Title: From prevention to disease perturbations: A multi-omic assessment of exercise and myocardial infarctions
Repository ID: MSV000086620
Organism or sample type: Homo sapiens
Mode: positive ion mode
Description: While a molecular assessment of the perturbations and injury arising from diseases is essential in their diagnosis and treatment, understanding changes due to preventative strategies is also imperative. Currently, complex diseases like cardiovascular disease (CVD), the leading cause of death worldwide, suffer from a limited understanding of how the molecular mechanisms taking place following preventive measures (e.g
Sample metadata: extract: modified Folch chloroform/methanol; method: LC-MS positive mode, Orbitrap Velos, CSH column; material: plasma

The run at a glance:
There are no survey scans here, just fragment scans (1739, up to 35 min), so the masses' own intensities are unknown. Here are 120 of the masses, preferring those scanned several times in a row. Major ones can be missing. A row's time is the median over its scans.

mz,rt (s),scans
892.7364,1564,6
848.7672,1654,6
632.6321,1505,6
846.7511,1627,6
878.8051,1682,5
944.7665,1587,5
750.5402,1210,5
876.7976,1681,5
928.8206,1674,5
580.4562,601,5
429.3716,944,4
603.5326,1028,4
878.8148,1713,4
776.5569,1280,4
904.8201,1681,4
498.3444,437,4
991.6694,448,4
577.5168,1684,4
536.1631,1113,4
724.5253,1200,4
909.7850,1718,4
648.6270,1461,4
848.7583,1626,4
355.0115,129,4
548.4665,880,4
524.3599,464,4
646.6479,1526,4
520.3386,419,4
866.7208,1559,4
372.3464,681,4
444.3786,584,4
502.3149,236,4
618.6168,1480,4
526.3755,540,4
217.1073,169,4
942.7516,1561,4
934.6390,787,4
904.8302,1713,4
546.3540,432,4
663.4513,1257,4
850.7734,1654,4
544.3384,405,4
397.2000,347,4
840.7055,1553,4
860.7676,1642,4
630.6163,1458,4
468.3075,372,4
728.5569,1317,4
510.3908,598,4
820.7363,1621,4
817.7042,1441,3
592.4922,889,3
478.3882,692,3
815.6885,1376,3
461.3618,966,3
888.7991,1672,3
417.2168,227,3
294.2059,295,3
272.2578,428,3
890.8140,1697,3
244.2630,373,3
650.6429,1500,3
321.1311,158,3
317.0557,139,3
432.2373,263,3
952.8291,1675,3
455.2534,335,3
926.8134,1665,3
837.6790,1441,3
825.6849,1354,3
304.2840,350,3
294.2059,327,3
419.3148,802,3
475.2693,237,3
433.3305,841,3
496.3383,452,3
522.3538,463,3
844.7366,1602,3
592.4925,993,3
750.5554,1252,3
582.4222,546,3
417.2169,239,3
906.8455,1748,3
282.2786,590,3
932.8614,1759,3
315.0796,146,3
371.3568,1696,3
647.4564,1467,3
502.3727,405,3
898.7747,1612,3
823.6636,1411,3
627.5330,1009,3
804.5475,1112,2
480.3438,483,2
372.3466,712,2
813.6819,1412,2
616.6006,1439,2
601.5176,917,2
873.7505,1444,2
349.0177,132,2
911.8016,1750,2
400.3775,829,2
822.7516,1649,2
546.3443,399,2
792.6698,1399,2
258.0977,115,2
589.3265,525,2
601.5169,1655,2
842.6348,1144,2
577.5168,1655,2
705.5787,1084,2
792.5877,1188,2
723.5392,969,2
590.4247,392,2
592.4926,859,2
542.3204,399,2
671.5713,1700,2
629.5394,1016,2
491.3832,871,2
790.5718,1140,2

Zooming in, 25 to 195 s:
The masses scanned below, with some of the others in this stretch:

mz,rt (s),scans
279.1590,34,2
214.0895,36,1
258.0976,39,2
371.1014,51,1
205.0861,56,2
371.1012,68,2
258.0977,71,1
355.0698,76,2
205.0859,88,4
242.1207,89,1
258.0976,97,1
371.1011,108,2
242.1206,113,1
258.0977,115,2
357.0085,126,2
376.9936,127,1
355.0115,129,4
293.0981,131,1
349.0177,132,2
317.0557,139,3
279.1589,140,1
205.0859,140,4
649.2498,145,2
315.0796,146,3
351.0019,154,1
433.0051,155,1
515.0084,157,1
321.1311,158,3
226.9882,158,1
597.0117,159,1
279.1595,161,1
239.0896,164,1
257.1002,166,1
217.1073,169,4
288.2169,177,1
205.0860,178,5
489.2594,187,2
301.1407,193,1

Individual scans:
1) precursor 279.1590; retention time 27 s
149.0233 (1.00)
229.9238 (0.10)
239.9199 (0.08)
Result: Ion C16H23O4+, likely [M+H]+ of C16H22O4; structure open. Likely class: Benzene and substituted derivatives. A better scan would help confirm this.
Fragment ions: m/z 149.0233 C8H5O3+ loss of C8H18O
Chance of each structure for C16H22O4 [M+H]+: Dibutyl phthalate, CCCCOC(=O)c1ccccc1C(=O)OCCCC, p=0.28 | MEHP, CCCCC(CC)COC(=O)c1ccccc1C(=O)O, p=0.08 | Diisobutyl phthalate, CC(C)COC(=O)c1ccccc1C(=O)OCC(C)C, p=0.07 | Octyl hydrogen phthalate, CCCCCCCCOC(=O)c1ccccc1C(=O)O, p=0.04 | other, p=0.53

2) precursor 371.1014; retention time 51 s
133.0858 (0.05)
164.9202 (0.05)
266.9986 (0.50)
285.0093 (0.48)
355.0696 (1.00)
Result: Likely siloxane background ion.

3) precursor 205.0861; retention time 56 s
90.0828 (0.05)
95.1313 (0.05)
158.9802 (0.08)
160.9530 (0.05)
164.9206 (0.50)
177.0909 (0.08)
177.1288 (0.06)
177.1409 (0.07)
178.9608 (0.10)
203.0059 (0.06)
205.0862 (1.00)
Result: Best ion formula, uncertain: C12H13O3+. A better scan would help confirm this.

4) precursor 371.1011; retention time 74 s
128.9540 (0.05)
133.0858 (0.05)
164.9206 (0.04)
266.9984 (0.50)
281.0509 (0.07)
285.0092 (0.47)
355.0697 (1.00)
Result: Likely siloxane background ion.

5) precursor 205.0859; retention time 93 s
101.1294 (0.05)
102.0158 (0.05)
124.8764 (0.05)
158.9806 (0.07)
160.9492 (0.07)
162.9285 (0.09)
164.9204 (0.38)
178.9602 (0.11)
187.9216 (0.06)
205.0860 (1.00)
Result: Likely inorganic or metal-containing ion.

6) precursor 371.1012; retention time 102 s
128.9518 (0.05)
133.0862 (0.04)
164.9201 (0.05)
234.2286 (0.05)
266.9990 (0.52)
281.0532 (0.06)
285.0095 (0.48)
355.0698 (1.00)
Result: Likely siloxane background ion.

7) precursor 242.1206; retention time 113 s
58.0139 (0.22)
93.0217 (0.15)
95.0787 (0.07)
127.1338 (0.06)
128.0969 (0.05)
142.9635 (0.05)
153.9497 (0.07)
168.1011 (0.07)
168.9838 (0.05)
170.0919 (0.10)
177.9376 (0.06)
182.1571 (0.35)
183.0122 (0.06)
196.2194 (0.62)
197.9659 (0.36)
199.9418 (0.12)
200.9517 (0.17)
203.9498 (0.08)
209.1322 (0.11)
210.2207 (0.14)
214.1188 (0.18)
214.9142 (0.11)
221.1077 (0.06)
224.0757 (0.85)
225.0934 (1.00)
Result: Best ion formula, uncertain: C12H20NO2S+. Some main peaks are unassigned, so the spectrum may be mixed.

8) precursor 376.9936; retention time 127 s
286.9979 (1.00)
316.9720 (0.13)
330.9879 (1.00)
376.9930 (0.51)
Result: Neutral losses: CH2O2 to 330.9879. Tentative formulas, best first: C13H11Cl2N2O7+, score 0.29.

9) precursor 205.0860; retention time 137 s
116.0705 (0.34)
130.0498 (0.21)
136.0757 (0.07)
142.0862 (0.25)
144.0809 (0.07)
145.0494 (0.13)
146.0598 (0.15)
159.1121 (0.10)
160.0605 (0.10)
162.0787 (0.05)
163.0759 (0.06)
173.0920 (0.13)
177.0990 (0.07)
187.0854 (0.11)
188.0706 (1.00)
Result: Low-mass fragments fit 144.0809 C10H10N+, 142.0862 C7H12NO2+, 136.0757 C8H10NO+.

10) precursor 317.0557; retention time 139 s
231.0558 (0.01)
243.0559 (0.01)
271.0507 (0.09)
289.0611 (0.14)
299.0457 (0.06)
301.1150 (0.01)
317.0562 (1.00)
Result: Neutral losses: H2O to 299.0457, CO to 289.0611, CH2O2 to 271.0507. Tentative formulas, best first: C13H14N2NaO4S+, score 0.51. The first would be C13H14N2O4S as [M+Na]+. Under C13H14N2NaO4S+: fragments: 299.0457 C13H12N2NaO3S+, 289.0611 C12H14N2NaO3S+, 271.0507 C12H12N2NaO2S+, 243.0559 C11H12N2NaOS+, 231.0558 C10H12N2NaOS+.

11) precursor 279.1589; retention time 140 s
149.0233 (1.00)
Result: Best ion formula, uncertain: C16H23O4+. Likely class: Benzene and substituted derivatives.
Fragment ions: m/z 149.0233 C8H5O3+ loss of C8H18O
Chance of each structure for C16H22O4 [M+H]+: Dibutyl phthalate, CCCCOC(=O)c1ccccc1C(=O)OCCCC, p=0.27 | other, p=0.73

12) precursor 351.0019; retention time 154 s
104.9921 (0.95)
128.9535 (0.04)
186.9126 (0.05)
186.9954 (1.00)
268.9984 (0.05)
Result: Likely salt cluster ion: C8H12O8Na5+.

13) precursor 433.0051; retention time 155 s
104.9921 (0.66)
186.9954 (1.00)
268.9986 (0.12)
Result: Likely salt cluster ion: C10H15O10Na6+.

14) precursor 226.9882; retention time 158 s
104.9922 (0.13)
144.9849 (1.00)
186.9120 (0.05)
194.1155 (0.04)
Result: Likely salt cluster ion: C4H7O5Na4+.

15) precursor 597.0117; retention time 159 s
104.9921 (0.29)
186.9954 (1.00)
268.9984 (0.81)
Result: Likely salt cluster ion: C14H21O14Na8+.

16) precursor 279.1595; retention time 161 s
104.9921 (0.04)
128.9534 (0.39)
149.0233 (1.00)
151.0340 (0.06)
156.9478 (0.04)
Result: Best ion formula, uncertain: C16H23O4+. A better scan would help confirm this.
Fragment ions: m/z 149.0233 C8H5O3+ loss of C8H18O
Chance of each structure for C16H22O4 [M+H]+: Dibutyl phthalate, CCCCOC(=O)c1ccccc1C(=O)OCCCC, p=0.15 | other, p=0.85

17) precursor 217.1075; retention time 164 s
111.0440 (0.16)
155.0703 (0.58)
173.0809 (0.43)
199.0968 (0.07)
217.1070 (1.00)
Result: Neutral losses: H2O to 199.0968. Low-mass fragments fit 173.0809 C8H13O4+, 155.0703 C8H11O3+, 111.0440 C6H7O2+.

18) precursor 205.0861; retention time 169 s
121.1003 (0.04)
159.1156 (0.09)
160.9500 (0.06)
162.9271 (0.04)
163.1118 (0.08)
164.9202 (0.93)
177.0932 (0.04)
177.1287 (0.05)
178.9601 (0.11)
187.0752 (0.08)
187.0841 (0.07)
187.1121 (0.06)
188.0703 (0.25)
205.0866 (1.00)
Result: Best ion formula, uncertain: C12H13O3+. A better scan would help confirm this.

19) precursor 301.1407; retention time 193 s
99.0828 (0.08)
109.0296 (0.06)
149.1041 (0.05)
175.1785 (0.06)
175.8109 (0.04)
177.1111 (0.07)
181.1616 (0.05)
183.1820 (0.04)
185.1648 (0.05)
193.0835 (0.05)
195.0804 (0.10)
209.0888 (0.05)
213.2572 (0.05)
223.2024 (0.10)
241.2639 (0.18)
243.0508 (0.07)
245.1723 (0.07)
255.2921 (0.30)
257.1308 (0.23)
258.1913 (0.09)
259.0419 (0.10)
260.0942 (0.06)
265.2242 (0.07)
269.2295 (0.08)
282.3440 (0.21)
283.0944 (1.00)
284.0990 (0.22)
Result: Best ion formula, uncertain: C16H22NaO4+. This ion alone may not settle the call.

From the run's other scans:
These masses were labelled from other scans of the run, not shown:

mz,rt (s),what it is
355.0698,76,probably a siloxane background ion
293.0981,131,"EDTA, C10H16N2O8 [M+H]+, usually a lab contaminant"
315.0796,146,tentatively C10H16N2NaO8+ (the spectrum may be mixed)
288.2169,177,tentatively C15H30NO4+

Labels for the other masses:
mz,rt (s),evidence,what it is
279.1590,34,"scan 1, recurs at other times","probably C16H22O4 [M+H]+ (perhaps background, or a peak's tail)"
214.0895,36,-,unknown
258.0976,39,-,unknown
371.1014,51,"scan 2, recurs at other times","probably a siloxane background ion (perhaps background, or a peak's tail)"
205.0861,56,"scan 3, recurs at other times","tentatively C12H13O3+ (perhaps background, or a peak's tail)"
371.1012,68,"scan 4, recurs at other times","probably a siloxane background ion (perhaps background, or a peak's tail)"
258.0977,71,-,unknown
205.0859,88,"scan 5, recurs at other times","probably an inorganic or metal-containing ion (perhaps background, or a peak's tail)"
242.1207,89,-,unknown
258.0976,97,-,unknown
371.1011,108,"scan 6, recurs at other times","probably a siloxane background ion (perhaps background, or a peak's tail)"
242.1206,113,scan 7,tentatively C12H20NO2S+ (the spectrum may be mixed)
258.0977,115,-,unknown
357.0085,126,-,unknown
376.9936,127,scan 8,unknown
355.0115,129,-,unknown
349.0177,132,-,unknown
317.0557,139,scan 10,unknown
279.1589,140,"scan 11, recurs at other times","tentatively C16H23O4+ (perhaps background, or a peak's tail)"
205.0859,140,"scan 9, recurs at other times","unknown (perhaps background, or a peak's tail)"
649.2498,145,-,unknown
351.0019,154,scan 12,probably a salt cluster ion
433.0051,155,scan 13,probably a salt cluster ion
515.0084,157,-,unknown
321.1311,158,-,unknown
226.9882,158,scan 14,probably a salt cluster ion
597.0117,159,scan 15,probably a salt cluster ion
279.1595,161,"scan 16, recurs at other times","tentatively C16H23O4+ (perhaps background, or a peak's tail)"
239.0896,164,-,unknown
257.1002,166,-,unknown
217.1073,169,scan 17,unknown
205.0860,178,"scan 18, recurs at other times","tentatively C12H13O3+ (perhaps background, or a peak's tail)"
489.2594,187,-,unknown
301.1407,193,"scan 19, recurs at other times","tentatively C16H22NaO4+ (perhaps background, or a peak's tail)"